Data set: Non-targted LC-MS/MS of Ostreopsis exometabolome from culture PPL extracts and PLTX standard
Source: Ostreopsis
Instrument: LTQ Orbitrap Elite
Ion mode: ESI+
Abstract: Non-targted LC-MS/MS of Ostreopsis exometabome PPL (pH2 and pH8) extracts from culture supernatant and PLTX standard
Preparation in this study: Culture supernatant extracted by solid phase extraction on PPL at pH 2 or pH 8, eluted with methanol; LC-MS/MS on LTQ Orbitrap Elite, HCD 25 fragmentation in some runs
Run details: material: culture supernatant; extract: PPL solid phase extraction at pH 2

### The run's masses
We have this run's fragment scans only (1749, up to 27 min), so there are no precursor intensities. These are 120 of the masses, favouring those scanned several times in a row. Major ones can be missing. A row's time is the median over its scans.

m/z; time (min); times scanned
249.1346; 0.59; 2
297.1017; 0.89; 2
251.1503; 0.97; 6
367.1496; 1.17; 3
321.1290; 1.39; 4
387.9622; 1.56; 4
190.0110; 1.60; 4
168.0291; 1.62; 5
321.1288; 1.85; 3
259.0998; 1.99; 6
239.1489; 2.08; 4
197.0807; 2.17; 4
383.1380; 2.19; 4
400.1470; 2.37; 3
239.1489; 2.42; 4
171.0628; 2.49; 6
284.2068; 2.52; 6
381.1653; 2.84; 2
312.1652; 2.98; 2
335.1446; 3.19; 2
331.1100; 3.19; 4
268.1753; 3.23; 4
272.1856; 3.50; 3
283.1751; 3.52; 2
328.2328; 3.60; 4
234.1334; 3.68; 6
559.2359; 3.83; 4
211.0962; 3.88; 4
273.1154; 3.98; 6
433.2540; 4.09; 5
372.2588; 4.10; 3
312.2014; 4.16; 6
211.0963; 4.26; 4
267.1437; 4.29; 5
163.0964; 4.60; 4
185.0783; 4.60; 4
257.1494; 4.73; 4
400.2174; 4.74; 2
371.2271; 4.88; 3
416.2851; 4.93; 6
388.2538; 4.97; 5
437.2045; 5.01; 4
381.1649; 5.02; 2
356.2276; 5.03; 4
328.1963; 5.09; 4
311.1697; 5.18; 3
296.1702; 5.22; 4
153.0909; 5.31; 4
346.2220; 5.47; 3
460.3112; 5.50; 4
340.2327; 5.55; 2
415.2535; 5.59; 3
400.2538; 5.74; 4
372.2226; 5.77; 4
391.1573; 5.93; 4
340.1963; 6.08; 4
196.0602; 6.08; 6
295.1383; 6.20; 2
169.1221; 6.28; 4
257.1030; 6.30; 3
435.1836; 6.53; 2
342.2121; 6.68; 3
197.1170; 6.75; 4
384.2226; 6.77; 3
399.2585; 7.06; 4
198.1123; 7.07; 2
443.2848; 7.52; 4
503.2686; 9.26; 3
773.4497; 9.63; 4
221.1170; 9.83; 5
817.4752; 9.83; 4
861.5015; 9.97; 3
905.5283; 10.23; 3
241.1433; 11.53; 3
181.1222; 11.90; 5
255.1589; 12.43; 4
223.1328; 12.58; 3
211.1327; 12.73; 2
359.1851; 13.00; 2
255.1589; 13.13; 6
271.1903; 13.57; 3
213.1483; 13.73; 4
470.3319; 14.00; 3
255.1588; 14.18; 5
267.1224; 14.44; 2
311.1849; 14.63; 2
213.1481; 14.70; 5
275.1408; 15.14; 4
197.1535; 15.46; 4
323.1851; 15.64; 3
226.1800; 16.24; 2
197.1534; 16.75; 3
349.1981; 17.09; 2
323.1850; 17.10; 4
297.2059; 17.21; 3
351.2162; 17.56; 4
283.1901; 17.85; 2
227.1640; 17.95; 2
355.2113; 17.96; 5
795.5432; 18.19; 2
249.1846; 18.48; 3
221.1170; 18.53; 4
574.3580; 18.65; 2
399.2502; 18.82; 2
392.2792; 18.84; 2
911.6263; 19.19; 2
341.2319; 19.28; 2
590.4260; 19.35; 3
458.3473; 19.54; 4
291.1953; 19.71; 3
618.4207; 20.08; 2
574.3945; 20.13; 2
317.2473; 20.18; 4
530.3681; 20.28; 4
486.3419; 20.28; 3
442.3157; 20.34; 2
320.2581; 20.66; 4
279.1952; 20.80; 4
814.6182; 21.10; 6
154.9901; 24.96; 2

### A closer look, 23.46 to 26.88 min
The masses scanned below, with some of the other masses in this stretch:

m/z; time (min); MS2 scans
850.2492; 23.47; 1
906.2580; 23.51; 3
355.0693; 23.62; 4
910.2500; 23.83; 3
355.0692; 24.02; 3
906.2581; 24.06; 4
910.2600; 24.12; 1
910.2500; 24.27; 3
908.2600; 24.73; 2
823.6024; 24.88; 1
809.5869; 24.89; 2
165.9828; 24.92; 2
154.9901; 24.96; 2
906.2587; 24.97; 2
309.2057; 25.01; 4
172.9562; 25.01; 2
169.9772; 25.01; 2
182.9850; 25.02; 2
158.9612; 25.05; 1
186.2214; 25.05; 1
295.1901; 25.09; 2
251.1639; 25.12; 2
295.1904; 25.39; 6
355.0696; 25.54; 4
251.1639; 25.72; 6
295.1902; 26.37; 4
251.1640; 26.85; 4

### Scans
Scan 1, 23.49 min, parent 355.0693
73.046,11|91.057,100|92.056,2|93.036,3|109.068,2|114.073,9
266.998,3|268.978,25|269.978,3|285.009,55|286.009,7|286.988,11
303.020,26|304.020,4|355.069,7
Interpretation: Likely siloxane background ion.

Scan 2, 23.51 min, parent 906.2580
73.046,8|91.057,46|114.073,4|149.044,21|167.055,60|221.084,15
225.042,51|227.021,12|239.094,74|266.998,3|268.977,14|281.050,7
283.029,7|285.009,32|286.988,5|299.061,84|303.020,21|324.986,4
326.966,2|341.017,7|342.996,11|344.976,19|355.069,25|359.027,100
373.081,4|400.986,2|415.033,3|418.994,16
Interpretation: Likely siloxane background ion.

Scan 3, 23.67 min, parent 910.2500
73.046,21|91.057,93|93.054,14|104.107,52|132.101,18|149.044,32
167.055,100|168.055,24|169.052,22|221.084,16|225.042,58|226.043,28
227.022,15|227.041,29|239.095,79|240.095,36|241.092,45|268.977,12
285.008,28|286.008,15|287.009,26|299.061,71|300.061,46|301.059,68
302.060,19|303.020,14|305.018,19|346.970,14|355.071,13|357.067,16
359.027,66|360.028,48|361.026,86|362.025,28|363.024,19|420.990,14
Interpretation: Low-mass fragments fit 149.044 C5H9O5+, 132.101 C6H14NO2+, 104.107 C5H14NO+, 93.054 C3H9O3+. Commonly read as 104.107 (choline), though other structures fit.

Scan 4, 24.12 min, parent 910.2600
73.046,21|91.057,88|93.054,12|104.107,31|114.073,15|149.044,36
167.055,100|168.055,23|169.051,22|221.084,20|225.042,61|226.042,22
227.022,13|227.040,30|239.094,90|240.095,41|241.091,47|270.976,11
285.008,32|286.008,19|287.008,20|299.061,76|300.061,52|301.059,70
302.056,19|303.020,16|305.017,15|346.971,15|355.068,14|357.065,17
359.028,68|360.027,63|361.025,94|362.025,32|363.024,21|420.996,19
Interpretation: Low-mass fragments fit 149.044 C5H9O5+, 104.107 C5H14NO+. Commonly read as 104.107 (choline), though other structures fit.

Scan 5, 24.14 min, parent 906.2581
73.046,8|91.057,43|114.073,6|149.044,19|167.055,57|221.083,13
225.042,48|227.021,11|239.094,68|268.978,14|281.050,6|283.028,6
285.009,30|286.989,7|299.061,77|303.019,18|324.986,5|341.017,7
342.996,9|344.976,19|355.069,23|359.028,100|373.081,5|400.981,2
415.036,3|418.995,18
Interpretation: Likely siloxane background ion.

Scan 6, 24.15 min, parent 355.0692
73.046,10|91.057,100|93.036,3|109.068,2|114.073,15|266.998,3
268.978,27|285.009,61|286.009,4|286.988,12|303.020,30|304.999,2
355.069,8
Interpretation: Likely siloxane background ion.

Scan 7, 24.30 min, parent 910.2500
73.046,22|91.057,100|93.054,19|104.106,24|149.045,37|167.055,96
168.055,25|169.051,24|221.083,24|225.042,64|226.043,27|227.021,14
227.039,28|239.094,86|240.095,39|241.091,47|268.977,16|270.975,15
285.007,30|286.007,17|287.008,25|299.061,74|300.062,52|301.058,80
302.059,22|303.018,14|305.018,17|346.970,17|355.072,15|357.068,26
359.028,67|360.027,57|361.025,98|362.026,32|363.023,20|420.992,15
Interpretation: Low-mass fragments fit 168.055 C10H6N3+, 149.045 C5H9O5+, 104.106 C5H14NO+. Commonly read as 104.106 (choline), though other structures fit.

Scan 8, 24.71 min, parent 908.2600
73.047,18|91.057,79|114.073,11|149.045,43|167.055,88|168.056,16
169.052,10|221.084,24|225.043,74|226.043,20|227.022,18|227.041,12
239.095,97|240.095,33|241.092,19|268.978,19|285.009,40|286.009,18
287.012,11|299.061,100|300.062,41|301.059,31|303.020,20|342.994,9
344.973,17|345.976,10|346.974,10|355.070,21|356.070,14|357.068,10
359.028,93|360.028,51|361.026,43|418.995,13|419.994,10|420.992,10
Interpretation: Likely siloxane background ion.

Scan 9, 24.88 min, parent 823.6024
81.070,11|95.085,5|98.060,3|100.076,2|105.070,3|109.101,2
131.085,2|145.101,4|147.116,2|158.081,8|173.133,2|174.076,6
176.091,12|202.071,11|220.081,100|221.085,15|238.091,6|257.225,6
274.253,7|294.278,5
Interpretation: Low-mass fragments fit 174.076 C7H12NO4+, 158.081 C7H12NO3+, 81.070 C6H9+.

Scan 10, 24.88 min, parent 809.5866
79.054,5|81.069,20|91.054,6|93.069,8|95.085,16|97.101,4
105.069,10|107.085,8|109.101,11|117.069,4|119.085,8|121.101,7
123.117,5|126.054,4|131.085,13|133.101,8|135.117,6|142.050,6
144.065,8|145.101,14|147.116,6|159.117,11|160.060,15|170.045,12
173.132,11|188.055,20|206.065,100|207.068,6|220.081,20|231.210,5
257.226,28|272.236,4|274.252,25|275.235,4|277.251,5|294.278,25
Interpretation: Low-mass fragments fit 173.132 C13H17+, 170.045 C7H8NO4+, 160.060 C6H10NO4+, 159.117 C12H15+, 147.116 C11H15+, 145.101 C11H13+, 144.065 C6H10NO3+, 142.050 C6H8NO3+, 135.117 C10H15+, 133.101 C10H13+, 131.085 C10H11+, 123.117 C9H15+, 121.101 C9H13+, 119.085 C9H11+, 109.101 C8H13+, 107.085 C8H11+, 105.069 C8H9+, 95.085 C7H11+, 93.069 C7H9+, 91.054 C7H7+, 81.069 C6H9+.

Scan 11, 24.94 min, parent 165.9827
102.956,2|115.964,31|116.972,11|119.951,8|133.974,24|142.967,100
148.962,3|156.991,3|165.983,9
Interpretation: Likely inorganic or metal-containing ion.

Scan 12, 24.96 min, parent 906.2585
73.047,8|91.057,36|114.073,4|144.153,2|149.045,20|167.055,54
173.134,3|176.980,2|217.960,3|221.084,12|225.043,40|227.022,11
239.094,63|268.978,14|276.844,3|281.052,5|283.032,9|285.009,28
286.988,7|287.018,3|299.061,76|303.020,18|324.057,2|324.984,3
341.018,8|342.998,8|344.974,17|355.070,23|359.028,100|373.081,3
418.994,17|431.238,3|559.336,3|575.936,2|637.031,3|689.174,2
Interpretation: Likely siloxane background ion.

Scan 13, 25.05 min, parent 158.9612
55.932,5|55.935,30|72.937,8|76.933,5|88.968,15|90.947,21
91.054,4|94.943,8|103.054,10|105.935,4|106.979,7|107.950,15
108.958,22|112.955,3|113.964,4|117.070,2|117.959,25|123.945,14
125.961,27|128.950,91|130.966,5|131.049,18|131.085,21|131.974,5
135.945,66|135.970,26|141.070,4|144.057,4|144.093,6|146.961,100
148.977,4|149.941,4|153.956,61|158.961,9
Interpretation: Likely inorganic or metal-containing ion.

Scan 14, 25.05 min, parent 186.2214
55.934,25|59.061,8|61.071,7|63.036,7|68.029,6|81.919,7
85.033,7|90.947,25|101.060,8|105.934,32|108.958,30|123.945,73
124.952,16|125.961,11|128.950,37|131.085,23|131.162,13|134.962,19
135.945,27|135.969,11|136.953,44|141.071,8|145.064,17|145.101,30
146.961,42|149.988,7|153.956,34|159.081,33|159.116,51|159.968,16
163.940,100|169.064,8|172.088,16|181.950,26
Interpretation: Tentative composition C12H28N+. The call may need more than this one scan. Much of the strong signal is not assigned to this ion.

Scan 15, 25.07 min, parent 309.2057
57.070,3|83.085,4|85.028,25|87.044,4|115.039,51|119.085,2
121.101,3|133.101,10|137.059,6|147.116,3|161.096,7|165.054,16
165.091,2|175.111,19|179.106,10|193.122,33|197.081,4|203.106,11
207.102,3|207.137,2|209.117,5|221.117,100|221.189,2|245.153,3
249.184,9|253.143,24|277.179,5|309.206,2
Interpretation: Ion formula C18H29O4+; adduct and structure open.
Peak assignments: 309.206 C18H29O4+ (precursor) | 277.179 C17H25O3+ | 253.143 C14H21O4+ | 249.184 C16H25O2+ | 221.117 C13H17O3+ | 209.117 C12H17O3+ | 193.122 C12H17O2+ | 179.106 C11H15O2+ | 175.111 C12H15O+ | 165.054 C9H9O3+ | 161.096 C11H13O+ | 137.059 C8H9O2+ | 133.101 C10H13+ | 115.039 C5H7O3+ | 85.028 C4H5O2+

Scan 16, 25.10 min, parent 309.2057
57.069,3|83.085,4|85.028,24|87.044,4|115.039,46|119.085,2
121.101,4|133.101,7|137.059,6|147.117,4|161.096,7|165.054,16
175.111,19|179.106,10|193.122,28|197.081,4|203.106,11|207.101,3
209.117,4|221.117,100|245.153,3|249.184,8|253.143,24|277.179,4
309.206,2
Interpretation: Ion formula C18H29O4+; adduct and structure open.
Peak assignments: 309.206 C18H29O4+ (precursor) | 253.143 C14H21O4+ | 249.184 C16H25O2+ | 221.117 C13H17O3+ | 209.117 C12H17O3+ | 193.122 C12H17O2+ | 179.106 C11H15O2+ | 175.111 C12H15O+ | 165.054 C9H9O3+ | 161.096 C11H13O+ | 147.117 C11H15+ | 137.059 C8H9O2+ | 133.101 C10H13+ | 115.039 C5H7O3+ | 87.044 C4H7O2+ | 85.028 C4H5O2+

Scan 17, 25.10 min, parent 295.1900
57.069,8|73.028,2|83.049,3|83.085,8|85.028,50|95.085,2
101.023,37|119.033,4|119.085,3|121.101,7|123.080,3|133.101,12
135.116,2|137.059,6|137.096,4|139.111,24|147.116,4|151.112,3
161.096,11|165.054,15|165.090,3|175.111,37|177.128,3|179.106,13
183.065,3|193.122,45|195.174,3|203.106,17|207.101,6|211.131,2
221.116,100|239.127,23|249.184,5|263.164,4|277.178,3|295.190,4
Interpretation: Ion C17H27O4+, likely [M+H]+ of C17H26O4; structure open.
Peak assignments: 295.190 C17H27O4+ (precursor) | 263.164 C16H23O3+ | 249.184 C16H25O2+ | 239.127 C13H19O4+ | 221.116 C13H17O3+ | 207.101 C12H15O3+ | 193.122 C12H17O2+ | 179.106 C11H15O2+ | 175.111 C12H15O+ | 165.054 C9H9O3+ | 161.096 C11H13O+ | 139.111 C9H15O+ | 137.096 C9H13O+ | 137.059 C8H9O2+ | 133.101 C10H13+ | 121.101 C9H13+ | 101.023 C4H5O3+ | 85.028 C4H5O2+ | 83.085 C6H11+ | 57.069 C4H9+

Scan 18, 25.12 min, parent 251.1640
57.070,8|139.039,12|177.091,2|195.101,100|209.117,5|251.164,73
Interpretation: [M+H]+ of C15H22O3; a weak lead is 3,5-Di-Tert-Butyl-4-Hydroxybenzoic Acid, CC(C)(C)c1cc(C(=O)O)cc(C(C)(C)C)c1O or something close to it.
Peak assignments: 251.164 C15H23O3+ (precursor) | 209.117 C12H17O3+ | 195.101 C11H15O3+ | 139.039 C7H7O3+ | 57.070 C4H9+
Possible structures for C15H22O3 [M+H]+ (probability): 3,5-Di-Tert-Butyl-4-Hydroxybenzoic Acid, CC(C)(C)c1cc(C(=O)O)cc(C(C)(C)C)c1O (0.28) | other (0.72)

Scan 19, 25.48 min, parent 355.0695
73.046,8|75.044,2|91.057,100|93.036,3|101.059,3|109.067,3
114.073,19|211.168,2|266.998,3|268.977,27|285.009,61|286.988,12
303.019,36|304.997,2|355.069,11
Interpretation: Likely siloxane background ion.

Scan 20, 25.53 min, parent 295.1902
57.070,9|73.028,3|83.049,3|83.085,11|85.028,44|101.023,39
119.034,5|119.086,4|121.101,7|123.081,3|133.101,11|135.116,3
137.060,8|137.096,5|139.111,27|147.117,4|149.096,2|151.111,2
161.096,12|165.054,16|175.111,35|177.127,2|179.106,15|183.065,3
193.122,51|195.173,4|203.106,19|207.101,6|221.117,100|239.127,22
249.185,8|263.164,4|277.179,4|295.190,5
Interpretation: Ion C17H27O4+, likely [M+H]+ of C17H26O4; structure open.
Peak assignments: 295.190 C17H27O4+ (precursor) | 263.164 C16H23O3+ | 249.185 C16H25O2+ | 239.127 C13H19O4+ | 221.117 C13H17O3+ | 207.101 C12H15O3+ | 193.122 C12H17O2+ | 179.106 C11H15O2+ | 175.111 C12H15O+ | 165.054 C9H9O3+ | 161.096 C11H13O+ | 139.111 C9H15O+ | 137.096 C9H13O+ | 137.060 C8H9O2+ | 133.101 C10H13+ | 121.101 C9H13+ | 119.086 C9H11+ | 119.034 C4H7O4+ | 101.023 C4H5O3+ | 85.028 C4H5O2+ | 83.085 C6H11+ | 57.070 C4H9+

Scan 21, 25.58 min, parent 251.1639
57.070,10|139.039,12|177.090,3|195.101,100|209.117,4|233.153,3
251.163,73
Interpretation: [M+H]+ of C15H22O3; a weak lead is 3,5-Di-Tert-Butyl-4-Hydroxybenzoic Acid, CC(C)(C)c1cc(C(=O)O)cc(C(C)(C)C)c1O or something close to it.
Peak assignments: 251.163 C15H23O3+ (precursor) | 209.117 C12H17O3+ | 195.101 C11H15O3+ | 139.039 C7H7O3+ | 57.070 C4H9+
Possible structures for C15H22O3 [M+H]+ (probability): 3,5-Di-Tert-Butyl-4-Hydroxybenzoic Acid, CC(C)(C)c1cc(C(=O)O)cc(C(C)(C)C)c1O (0.28) | other (0.72)

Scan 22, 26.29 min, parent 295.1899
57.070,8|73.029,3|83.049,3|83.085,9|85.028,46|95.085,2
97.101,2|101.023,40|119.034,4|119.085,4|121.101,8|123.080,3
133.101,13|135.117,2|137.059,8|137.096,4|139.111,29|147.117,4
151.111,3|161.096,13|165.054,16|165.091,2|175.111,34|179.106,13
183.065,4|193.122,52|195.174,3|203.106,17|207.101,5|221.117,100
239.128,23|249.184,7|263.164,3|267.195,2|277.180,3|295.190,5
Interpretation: Ion C17H27O4+, likely [M+H]+ of C17H26O4; structure open.
Peak assignments: 295.190 C17H27O4+ (precursor) | 249.184 C16H25O2+ | 239.128 C13H19O4+ | 221.117 C13H17O3+ | 207.101 C12H15O3+ | 193.122 C12H17O2+ | 179.106 C11H15O2+ | 175.111 C12H15O+ | 165.054 C9H9O3+ | 161.096 C11H13O+ | 139.111 C9H15O+ | 137.059 C8H9O2+ | 133.101 C10H13+ | 121.101 C9H13+ | 119.085 C9H11+ | 101.023 C4H5O3+ | 85.028 C4H5O2+ | 83.085 C6H11+ | 57.070 C4H9+

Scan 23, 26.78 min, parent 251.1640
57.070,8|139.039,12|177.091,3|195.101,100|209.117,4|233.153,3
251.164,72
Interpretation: [M+H]+ of C15H22O3; a weak lead is 3,5-Di-Tert-Butyl-4-Hydroxybenzoic Acid, CC(C)(C)c1cc(C(=O)O)cc(C(C)(C)C)c1O or something close to it.
Peak assignments: 251.164 C15H23O3+ (precursor) | 195.101 C11H15O3+ | 139.039 C7H7O3+ | 57.070 C4H9+
Possible structures for C15H22O3 [M+H]+ (probability): 3,5-Di-Tert-Butyl-4-Hydroxybenzoic Acid, CC(C)(C)c1cc(C(=O)O)cc(C(C)(C)C)c1O (0.28) | other (0.72)

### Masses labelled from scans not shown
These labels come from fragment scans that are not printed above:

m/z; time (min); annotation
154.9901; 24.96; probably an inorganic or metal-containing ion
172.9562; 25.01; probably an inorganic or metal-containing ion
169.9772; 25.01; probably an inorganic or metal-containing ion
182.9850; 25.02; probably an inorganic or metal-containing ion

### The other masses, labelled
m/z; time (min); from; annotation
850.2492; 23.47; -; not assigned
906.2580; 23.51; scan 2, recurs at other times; probably a siloxane background ion (perhaps background, or a peak's tail)
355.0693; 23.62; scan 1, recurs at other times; probably a siloxane background ion (perhaps background, or a peak's tail)
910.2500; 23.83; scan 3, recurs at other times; not assigned (perhaps background, or a peak's tail)
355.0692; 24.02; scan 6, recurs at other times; probably a siloxane background ion (perhaps background, or a peak's tail)
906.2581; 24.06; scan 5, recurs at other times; probably a siloxane background ion (perhaps background, or a peak's tail)
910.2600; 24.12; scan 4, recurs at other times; not assigned (perhaps background, or a peak's tail)
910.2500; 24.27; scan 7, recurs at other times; not assigned (perhaps background, or a peak's tail)
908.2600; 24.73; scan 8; probably a siloxane background ion
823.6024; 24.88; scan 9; not assigned
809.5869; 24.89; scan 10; not assigned
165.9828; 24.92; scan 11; probably an inorganic or metal-containing ion
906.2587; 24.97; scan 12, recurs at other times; probably a siloxane background ion (perhaps background, or a peak's tail)
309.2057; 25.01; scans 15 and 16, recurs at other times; C18H29O4+ (perhaps background, or a peak's tail)
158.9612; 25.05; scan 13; probably an inorganic or metal-containing ion
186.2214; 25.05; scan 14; tentatively C12H28N+ (the spectrum may be mixed)
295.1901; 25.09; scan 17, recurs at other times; probably C17H26O4 [M+H]+ (perhaps background, or a peak's tail)
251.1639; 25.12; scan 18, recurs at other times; tentatively 3,5-Di-Tert-Butyl-4-Hydroxybenzoic Acid or an isomer, C15H22O3 [M+H]+, usually a lab contaminant (perhaps background, or a peak's tail)
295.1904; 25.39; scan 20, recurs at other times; probably C17H26O4 [M+H]+ (perhaps background, or a peak's tail)
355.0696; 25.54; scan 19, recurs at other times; probably a siloxane background ion (perhaps background, or a peak's tail)
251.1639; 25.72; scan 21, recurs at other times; tentatively 3,5-Di-Tert-Butyl-4-Hydroxybenzoic Acid or an isomer, C15H22O3 [M+H]+, usually a lab contaminant (perhaps background, or a peak's tail)
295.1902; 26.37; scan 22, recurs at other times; probably C17H26O4 [M+H]+ (perhaps background, or a peak's tail)
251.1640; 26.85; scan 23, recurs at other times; tentatively 3,5-Di-Tert-Butyl-4-Hydroxybenzoic Acid or an isomer, C15H22O3 [M+H]+, usually a lab contaminant (perhaps background, or a peak's tail)